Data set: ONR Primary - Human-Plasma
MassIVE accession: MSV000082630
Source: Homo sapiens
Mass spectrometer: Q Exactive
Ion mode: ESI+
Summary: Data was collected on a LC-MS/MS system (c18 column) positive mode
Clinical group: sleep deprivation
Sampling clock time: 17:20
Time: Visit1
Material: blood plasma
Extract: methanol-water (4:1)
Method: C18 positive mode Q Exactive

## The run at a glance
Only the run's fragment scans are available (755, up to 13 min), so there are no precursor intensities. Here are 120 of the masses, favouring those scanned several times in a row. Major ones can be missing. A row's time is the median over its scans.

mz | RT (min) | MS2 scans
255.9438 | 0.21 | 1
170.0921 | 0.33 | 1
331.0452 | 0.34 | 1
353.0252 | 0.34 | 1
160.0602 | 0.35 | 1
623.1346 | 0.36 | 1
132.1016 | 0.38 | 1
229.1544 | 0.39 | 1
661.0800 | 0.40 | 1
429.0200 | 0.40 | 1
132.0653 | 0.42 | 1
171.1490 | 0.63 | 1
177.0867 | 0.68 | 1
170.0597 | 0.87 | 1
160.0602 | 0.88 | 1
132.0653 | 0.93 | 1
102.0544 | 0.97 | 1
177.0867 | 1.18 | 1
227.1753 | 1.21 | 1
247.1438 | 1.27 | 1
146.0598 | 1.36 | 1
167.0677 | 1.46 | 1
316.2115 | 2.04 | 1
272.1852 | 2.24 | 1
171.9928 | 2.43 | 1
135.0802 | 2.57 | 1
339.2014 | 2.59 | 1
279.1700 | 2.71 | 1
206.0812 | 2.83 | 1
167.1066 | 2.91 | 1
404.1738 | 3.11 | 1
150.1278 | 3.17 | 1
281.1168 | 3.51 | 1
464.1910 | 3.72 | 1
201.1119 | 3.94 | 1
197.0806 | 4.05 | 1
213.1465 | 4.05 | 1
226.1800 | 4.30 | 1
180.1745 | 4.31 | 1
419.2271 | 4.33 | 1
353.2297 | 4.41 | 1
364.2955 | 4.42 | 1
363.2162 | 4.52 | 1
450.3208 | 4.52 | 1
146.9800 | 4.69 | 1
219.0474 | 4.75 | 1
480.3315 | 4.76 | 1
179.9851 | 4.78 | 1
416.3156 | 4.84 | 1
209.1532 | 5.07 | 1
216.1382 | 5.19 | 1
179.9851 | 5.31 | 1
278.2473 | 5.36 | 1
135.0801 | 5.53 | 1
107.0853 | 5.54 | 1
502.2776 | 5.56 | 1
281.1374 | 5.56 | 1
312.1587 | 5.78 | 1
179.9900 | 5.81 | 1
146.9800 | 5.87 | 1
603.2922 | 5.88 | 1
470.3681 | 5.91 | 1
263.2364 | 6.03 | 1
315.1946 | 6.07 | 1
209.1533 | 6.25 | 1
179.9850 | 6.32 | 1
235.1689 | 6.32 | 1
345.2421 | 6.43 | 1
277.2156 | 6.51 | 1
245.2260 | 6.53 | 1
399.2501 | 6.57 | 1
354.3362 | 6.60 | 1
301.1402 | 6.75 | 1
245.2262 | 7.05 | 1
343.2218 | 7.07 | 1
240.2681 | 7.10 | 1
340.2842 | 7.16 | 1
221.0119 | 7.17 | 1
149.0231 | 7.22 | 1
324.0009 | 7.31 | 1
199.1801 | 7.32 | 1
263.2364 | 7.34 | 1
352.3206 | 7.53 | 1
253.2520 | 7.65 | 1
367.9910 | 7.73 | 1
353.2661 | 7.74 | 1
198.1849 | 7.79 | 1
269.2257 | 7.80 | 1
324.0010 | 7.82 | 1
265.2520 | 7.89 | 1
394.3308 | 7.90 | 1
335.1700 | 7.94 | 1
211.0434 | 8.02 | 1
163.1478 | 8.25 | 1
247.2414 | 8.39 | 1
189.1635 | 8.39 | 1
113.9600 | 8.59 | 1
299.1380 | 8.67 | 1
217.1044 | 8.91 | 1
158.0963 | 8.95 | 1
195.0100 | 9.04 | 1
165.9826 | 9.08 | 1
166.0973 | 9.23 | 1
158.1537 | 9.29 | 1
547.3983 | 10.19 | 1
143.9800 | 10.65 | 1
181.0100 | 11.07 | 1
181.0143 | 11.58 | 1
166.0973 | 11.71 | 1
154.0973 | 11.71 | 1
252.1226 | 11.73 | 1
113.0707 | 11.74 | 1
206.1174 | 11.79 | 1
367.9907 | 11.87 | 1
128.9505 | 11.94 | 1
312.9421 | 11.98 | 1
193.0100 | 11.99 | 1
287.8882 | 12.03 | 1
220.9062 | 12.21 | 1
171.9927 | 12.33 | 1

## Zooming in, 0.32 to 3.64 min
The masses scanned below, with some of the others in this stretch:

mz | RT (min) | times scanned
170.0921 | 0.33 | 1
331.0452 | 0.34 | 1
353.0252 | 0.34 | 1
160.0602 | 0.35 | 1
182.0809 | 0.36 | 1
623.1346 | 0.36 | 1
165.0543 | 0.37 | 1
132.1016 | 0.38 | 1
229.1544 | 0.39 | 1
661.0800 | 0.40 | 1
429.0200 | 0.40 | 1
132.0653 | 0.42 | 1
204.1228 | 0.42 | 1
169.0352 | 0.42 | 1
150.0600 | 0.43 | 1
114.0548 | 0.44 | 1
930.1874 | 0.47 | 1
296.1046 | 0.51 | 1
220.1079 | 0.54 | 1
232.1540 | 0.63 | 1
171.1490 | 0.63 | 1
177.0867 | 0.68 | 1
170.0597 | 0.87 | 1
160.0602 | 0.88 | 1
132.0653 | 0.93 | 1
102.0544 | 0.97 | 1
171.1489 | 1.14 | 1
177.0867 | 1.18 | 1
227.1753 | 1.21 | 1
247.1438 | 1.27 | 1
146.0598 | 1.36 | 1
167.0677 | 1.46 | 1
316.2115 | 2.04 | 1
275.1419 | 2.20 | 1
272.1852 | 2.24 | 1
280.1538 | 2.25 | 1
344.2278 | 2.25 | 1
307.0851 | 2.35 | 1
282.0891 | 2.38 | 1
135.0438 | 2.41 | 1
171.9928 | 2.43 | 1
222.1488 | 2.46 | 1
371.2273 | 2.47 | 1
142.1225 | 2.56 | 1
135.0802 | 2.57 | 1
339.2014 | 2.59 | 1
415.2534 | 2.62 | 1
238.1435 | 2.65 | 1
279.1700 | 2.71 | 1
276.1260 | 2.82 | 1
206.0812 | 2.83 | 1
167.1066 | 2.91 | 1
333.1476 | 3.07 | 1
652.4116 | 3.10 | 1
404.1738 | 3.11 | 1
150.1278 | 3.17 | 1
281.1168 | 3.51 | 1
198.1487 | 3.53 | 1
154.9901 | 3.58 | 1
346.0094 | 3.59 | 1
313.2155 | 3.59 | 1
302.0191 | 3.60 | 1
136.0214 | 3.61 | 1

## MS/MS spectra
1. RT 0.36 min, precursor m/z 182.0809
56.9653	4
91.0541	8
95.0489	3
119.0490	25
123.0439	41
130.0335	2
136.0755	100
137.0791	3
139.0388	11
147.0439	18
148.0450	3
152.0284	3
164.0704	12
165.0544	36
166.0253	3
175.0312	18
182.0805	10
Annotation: Level 2: Tyrosine | C9H11NO3 | [M+H]+ | NC(Cc1ccc(O)cc1)C(=O)O. Belongs to Carboxylic acids and derivatives.
Peaks:
91.0541 = C7H7+ (C2H5NO3 lost)
95.0489 = C6H7O+ (C3H5NO2 lost)
119.0490 = C8H7O+ (CH5NO2 lost)
123.0439 = C7H7O2+ (C2H5NO lost)
136.0755 = C8H10NO+ (CH2O2 lost)
147.0439 = C9H7O2+ (H2O + NH3 lost)
165.0544 = C9H9O3+ (NH3 lost)
182.0805 = precursor

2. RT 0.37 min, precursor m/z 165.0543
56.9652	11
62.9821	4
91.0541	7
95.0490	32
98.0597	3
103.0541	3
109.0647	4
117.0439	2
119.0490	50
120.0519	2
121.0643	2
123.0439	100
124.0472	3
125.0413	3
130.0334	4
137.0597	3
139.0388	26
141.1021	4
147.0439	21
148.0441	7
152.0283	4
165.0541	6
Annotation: Appears at about the same time as scan 1, and together they fit one molecule, C9H11NO3, as [M+H]+ there and [M+H-NH3]+ here. That would make the ion C9H9O3+.
Peaks:
91.0541 = C7H7+ (C2H2O3 lost)
95.0490 = C6H7O+ (C3H2O2 lost)
109.0647 = C7H9O+ (C2O2 lost)
119.0490 = C8H7O+ (CH2O2 lost)
123.0439 = C7H7O2+ (C2H2O lost)
139.0388 = C7H7O3+ (C2H2 lost)
147.0439 = C9H7O2+ (H2O lost)
165.0541 = precursor

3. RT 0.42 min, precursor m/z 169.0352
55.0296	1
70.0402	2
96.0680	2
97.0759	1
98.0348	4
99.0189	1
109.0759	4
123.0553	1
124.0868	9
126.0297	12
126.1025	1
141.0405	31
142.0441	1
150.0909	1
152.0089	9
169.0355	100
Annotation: Level 3: C5H4N4O3 | [M+H]+ | Uric acid or isomer | O=c1[nH]c(=O)c2[nH]c(=O)[nH]c2[nH]1. Belongs to Organoheterocyclic compounds / Imidazopyrimidines.
Peaks:
55.0296 = C2H3N2+
98.0348 = C3H4N3O+ (C2HNO2 lost)
99.0189 = C3H3N2O2+ (C2H2N2O lost)
126.0297 = C4H4N3O2+ (HNCO lost)
141.0405 = C4H5N4O2+ (CO lost)
169.0355 = precursor

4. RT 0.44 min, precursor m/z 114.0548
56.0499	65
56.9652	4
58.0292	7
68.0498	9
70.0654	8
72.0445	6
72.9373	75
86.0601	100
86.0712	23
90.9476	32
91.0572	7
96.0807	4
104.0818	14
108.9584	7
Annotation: Ion formula C5H8NO2+; adduct and structure open. (p = 1.00).
Peaks:
56.0499 = C3H6N+ (C2H2O2 lost)
58.0292 = C2H4NO+ (C3H4O lost)
68.0498 = C4H6N+ (CH2O2 lost)
70.0654 = C4H8N+ (CO2 lost)
72.0445 = C3H6NO+ (C2H2O lost)
86.0601 = C4H8NO+ (CO lost)

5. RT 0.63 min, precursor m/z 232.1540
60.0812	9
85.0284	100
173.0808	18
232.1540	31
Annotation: Ion formula C11H22NO4+; adduct and structure open. (p = 1.00). Likely class: Fatty Acyls.
Peaks:
60.0812 = C3H10N+
85.0284 = C4H5O2+
173.0808 = C8H13O4+ (C3H9N lost)
232.1540 = precursor

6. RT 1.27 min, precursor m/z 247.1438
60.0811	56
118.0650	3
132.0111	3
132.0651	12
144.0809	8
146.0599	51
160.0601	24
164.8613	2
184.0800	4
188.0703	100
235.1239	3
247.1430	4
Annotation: Ion formula C14H19N2O2+; adduct and structure open. (p = 1.00). Likely class: Carboxylic acids and derivatives.
Peaks:
60.0811 = C3H10N+
144.0809 = C10H10N+
146.0599 = C9H8NO+
188.0703 = C11H10NO2+ (C3H9N lost)
247.1430 = precursor

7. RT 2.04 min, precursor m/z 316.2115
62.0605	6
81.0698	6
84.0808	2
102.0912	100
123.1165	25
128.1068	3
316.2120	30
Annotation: Likely formula C16H29NO5 ([M+H]+, ion C16H30NO5+). (p = 0.91). Likely class: Fatty Acyls.
Possible structures for C16H29NO5 [M+H]+ (probability):
COC(=O)CCC(=O)OCCN1C(C)(C)CC(O)CC1(C)C 0.11
CC1(C)CC(OC(=O)CCCC(=O)O)CC(C)(C)N1CCO (in silico) 0.03
COC(=O)CCC(=O)OC1CC(C)(C)N(CCO)C(C)(C)C1 (in silico) 0.03
none of these 0.83
Peaks:
62.0605 = C2H8NO+
81.0698 = C6H9+
102.0912 = C5H12NO+
123.1165 = C9H15+
316.2120 = precursor

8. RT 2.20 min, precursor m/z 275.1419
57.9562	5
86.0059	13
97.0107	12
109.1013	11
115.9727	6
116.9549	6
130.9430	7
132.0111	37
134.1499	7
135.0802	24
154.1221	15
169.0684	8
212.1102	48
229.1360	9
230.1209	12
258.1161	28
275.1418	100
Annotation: Likely formula C12H22N2O3S ([M+H]+, ion C12H23N2O3S+). (p = 0.78). Likely class: Carboxylic acids and derivatives.
Possible structures for C12H22N2O3S [M+H]+ (probability):
NC(=O)CCCCCCCC1NC(C(=O)O)CS1 (in silico) 0.13
none of these 0.87
Peaks:
86.0059 = C3H4NS+
97.0107 = C5H5S+
109.1013 = C8H13+
132.0111 = C4H6NO2S+
135.0802 = C9H11O+
154.1221 = C9H16NO+
169.0684 = C9H13OS+
212.1102 = C11H18NOS+ (CH5NO2 lost)
229.1360 = C11H21N2OS+ (CH2O2 lost)
230.1209 = C11H20NO2S+ (CH3NO lost)
258.1161 = C12H20NO3S+ (NH3 lost)
275.1418 = precursor

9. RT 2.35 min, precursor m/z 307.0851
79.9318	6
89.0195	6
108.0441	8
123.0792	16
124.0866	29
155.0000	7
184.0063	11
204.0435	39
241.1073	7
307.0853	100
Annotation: Likely formula C13H14N4O3S ([M+H]+, ion C13H15N4O3S+). (p = 0.94). Likely class: Benzene and substituted derivatives.
Possible structures for C13H14N4O3S [M+H]+ (probability):
Cc1cc(C)nc(NS(=O)(=O)c2ccc(NC=O)cc2)n1 0.45
formylsulfamethin, Cc1cc(NS(=O)(=O)c2ccc(NC=O)cc2)nc(C)n1 0.11
C=Nc1ccc(S(=O)(=O)Nc2nc(C)cc(C)n2)cc1O (in silico) 0.03
none of these 0.41
Peaks:
108.0441 = C6H6NO+
123.0792 = C6H9N3+•
124.0866 = C6H10N3+
184.0063 = C7H6NO3S+
204.0435 = C6H10N3O3S+
241.1073 = C13H13N4O+ (H2O2S lost)
307.0853 = precursor

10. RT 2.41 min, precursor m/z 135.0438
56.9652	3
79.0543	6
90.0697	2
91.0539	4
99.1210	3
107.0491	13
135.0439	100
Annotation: Ion formula C8H7O2+; adduct and structure open. (p = 1.00).
Possible structures (probability):
Mandelic acid, O=C(O)C(O)c1ccccc1 as [M+H-H2O]+ 0.23
6-Methylsalicylic acid, Cc1cccc(O)c1C(=O)O as [M+H-H2O]+ 0.04
Phthalaldehyde, O=Cc1ccccc1C=O as [M+H]+ 0.04
4-Methylsalicylic acid, Cc1ccc(C(=O)O)c(O)c1 as [M+H-H2O]+ 0.04
Phthalide, O=C1OCc2ccccc21 as [M+H]+ 0.03
none of these 0.62
Peaks:
79.0543 = C6H7+ (C2O2 lost)
91.0539 = C7H7+ (CO2 lost)
107.0491 = C7H7O+ (CO lost)
135.0439 = precursor

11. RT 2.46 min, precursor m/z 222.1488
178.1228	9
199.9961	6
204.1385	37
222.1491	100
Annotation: Ion formula C13H20NO2+; adduct and structure open. (p = 0.98).
Peaks:
178.1228 = C11H16NO+ (C2H4O lost)
204.1385 = C13H18NO+ (H2O lost)
222.1491 = precursor

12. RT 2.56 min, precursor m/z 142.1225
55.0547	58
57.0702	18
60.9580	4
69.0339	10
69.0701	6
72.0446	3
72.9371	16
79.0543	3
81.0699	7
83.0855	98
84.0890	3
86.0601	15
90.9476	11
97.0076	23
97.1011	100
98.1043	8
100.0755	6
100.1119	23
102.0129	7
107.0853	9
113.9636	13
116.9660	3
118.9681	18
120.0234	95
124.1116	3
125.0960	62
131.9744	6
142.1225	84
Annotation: Ion formula C8H16NO+; adduct and structure open. (p = 0.99).
Peaks:
55.0547 = C4H7+ (C4H9NO lost)
57.0702 = C4H9+ (C4H7NO lost)
69.0339 = C4H5O+ (C4H11N lost)
69.0701 = C5H9+ (C3H7NO lost)
81.0699 = C6H9+ (C2H7NO lost)
83.0855 = C6H11+ (C2H5NO lost)
86.0601 = C4H8NO+ (C4H8 lost)
97.1011 = C7H13+ (CH3NO lost)
100.0755 = C5H10NO+ (C3H6 lost)
100.1119 = C6H14N+ (C2H2O lost)
107.0853 = C8H11+ (H2O + NH3 lost)
125.0960 = C8H13O+ (NH3 lost)
142.1225 = precursor

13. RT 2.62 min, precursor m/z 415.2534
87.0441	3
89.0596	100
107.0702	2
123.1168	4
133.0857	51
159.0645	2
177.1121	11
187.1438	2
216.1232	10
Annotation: C18H38O10, seen as [M+H]+; assigned to Nonaethylene glycol, OCCOCCOCCOCCOCCOCCOCCOCCOCCO. (p = 0.91). Likely class: Organooxygen compounds.
Possible structures for C18H38O10 [M+H]+ (probability):
Nonaethylene glycol, OCCOCCOCCOCCOCCOCCOCCOCCOCCO 0.91
none of these 0.09
Peaks:
89.0596 = C4H9O2+ from *CCOCCO
123.1168 = C9H15+
133.0857 = C6H13O3+ from *CCOCCOCCO
177.1121 = C8H17O4+ from *CCOCCOCCOCCO

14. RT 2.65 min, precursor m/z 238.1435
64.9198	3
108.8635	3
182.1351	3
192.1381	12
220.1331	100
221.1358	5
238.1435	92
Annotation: Likely formula C13H19NO3 ([M+H]+, ion C13H20NO3+). (p = 0.81).
Peaks:
192.1381 = C12H18NO+ (CH2O2 lost)
220.1331 = C13H18NO2+ (H2O lost)
238.1435 = precursor

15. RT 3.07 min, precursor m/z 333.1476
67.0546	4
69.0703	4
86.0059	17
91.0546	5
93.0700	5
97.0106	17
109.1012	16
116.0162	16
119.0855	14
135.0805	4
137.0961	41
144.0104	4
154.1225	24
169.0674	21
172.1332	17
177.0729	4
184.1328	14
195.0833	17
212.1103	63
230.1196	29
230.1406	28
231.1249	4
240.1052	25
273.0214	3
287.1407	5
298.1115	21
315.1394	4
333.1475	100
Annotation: Likely formula C14H24N2O5S ([M+H]+, ion C14H25N2O5S+). (p = 0.90). Likely class: Carboxylic acids and derivatives.
Possible structures for C14H24N2O5S [M+H]+ (probability):
O=C(O)CCCCCCCC1NC(C(=O)NCC(=O)O)CS1 (in silico) 0.17
none of these 0.83
Peaks:
67.0546 = C5H7+
69.0703 = C5H9+
86.0059 = C3H4NS+
91.0546 = C7H7+
93.0700 = C7H9+
97.0106 = C5H5S+
109.1012 = C8H13+
116.0162 = C4H6NOS+
119.0855 = C9H11+
135.0805 = C9H11O+
137.0961 = C9H13O+
144.0104 = C5H6NO2S+
154.1225 = C9H16NO+
169.0674 = C9H13OS+
172.1332 = C9H18NO2+
177.0729 = C11H13S+
184.1328 = C10H18NO2+
195.0833 = C11H15OS+
212.1103 = C11H18NOS+
230.1406 = C14H18N2O+•
240.1052 = C12H18NO2S+ (C2H7NO3 lost)
298.1115 = C14H20NO4S+ (H2O + NH3 lost)
333.1475 = precursor

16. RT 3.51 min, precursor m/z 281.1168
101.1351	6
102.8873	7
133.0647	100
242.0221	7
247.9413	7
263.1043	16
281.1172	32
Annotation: Ion formula C18H17O3+; adduct and structure open. (p = 0.99).
Peaks:
133.0647 = C9H9O+
281.1172 = precursor

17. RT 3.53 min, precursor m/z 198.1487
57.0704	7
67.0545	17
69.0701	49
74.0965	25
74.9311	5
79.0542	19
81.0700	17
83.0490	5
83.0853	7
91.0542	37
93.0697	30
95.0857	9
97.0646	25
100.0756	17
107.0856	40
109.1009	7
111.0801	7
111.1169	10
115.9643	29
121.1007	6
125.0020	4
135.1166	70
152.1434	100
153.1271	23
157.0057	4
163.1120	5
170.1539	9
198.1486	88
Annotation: Ion formula C11H20NO2+; adduct and structure open. (p = 0.96).
Peaks:
57.0704 = C4H9+
67.0545 = C5H7+
69.0701 = C5H9+
74.0965 = C4H12N+
79.0542 = C6H7+
81.0700 = C6H9+
83.0490 = C5H7O+
83.0853 = C6H11+
91.0542 = C7H7+
93.0697 = C7H9+
95.0857 = C7H11+
97.0646 = C6H9O+
100.0756 = C5H10NO+ (C6H10O lost)
107.0856 = C8H11+ (C3H9NO2 lost)
109.1009 = C8H13+ (C3H7NO2 lost)
111.0801 = C7H11O+ (C4H9NO lost)
111.1169 = C8H15+ (C3H5NO2 lost)
121.1007 = C9H13+ (C2H7NO2 lost)
135.1166 = C10H15+ (CH5NO2 lost)
152.1434 = C10H18N+ (CH2O2 lost)
153.1271 = C10H17O+ (CH3NO lost)
163.1120 = C11H15O+ (H2O + NH3 lost)
170.1539 = C10H20NO+ (CO lost)
198.1486 = precursor

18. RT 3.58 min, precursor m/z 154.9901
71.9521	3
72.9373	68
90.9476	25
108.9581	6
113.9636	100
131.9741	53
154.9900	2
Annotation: Likely inorganic or metal-containing ion. (p = 0.80)

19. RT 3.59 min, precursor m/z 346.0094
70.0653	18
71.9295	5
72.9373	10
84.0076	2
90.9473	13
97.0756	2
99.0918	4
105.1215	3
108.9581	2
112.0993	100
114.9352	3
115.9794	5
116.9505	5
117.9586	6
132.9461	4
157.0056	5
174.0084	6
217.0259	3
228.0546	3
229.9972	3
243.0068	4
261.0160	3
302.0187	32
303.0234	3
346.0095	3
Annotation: Probably not a sample metabolite as such: iron adduct ion, FeC10H14N2O8+. (p = 0.67)

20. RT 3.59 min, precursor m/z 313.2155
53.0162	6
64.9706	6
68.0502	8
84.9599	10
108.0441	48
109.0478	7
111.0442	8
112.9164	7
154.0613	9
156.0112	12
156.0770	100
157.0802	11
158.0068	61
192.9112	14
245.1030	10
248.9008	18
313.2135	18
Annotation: Ion formula C21H29O2+; adduct and structure open. A better scan would help confirm this. Much of the strong signal is not assigned to this ion.

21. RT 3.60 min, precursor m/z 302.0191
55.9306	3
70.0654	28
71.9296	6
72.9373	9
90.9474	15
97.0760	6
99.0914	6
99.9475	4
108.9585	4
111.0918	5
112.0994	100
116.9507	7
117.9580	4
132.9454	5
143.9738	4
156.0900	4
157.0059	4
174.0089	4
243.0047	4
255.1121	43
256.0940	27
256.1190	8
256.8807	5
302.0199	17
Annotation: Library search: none. No confident formula. By mass alone: 99.0914 C5H11N2+, 97.0760 C5H9N2+, 70.0654 C4H8N+.

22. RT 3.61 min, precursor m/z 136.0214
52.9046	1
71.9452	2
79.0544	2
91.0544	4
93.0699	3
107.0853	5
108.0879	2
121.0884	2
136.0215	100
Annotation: Best ion formula, uncertain: C7H6NS+.

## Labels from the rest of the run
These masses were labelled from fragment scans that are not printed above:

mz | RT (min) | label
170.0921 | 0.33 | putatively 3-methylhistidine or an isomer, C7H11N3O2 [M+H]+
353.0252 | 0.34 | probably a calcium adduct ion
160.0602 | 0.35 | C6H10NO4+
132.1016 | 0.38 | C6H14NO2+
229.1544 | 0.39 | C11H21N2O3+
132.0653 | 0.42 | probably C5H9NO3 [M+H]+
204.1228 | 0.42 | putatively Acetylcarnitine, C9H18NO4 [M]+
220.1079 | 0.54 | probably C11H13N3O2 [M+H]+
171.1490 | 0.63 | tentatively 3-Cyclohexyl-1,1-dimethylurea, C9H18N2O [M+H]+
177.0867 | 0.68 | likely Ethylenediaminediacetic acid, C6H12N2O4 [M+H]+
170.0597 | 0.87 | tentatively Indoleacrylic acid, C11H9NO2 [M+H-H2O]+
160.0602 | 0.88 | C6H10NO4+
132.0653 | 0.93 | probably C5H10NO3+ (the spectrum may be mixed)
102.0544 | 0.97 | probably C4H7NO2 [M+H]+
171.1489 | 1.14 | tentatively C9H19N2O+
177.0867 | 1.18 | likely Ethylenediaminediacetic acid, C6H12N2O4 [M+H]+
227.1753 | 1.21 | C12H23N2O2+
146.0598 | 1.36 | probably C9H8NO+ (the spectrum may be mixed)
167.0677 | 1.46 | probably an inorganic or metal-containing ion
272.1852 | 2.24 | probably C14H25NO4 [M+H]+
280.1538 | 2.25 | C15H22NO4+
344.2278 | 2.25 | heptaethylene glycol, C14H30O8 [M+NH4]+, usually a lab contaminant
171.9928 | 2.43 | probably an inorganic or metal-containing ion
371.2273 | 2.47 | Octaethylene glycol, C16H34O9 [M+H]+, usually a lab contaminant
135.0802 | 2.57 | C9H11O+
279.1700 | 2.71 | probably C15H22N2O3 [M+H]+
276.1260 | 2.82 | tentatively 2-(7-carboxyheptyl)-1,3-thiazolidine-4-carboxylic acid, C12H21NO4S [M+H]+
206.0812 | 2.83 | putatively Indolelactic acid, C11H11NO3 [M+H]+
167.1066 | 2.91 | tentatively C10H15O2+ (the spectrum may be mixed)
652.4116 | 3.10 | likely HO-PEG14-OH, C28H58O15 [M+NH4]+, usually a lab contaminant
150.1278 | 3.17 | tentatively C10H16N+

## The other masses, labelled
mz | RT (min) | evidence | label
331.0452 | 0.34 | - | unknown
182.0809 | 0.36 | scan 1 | putatively Tyrosine, C9H11NO3 [M+H]+
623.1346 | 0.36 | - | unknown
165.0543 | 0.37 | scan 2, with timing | probably [M+H-NH3]+ of the molecule that gives 182.0809 (putatively Tyrosine)
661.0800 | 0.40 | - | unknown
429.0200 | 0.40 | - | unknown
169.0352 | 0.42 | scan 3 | tentatively Uric acid or an isomer, C5H4N4O3 [M+H]+
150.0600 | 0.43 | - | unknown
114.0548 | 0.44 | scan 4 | C5H8NO2+
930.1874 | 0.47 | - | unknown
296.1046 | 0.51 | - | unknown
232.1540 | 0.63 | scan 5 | C11H22NO4+
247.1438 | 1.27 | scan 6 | C14H19N2O2+
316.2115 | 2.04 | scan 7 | probably C16H29NO5 [M+H]+
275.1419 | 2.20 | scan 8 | probably C12H22N2O3S [M+H]+
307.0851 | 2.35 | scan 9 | probably C13H14N4O3S [M+H]+
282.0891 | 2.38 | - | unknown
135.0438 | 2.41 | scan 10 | C8H7O2+
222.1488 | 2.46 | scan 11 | C13H20NO2+
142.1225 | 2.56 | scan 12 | C8H16NO+
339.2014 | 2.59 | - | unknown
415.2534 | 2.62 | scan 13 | Nonaethylene glycol, C18H38O10 [M+H]+, usually a lab contaminant
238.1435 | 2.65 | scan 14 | probably C13H19NO3 [M+H]+
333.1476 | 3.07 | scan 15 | probably C14H24N2O5S [M+H]+
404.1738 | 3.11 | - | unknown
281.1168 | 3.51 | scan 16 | C18H17O3+
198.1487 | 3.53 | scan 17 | C11H20NO2+
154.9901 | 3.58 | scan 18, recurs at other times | probably an inorganic or metal-containing ion (perhaps background, or a peak's tail)
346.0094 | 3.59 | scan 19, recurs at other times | probably an iron adduct ion (perhaps background, or a peak's tail)
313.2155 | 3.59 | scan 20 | probably C21H29O2+ (the spectrum may be mixed)
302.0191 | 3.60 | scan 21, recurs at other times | unknown (perhaps background, or a peak's tail)
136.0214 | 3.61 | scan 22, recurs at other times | tentatively C7H6NS+ (perhaps background, or a peak's tail)

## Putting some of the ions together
- At 0.36 min, 2 masses probably come from one molecule, putatively Tyrosine (C9H11NO3): 182.0809 [M+H]+ and 165.0543 [M+H-NH3]+.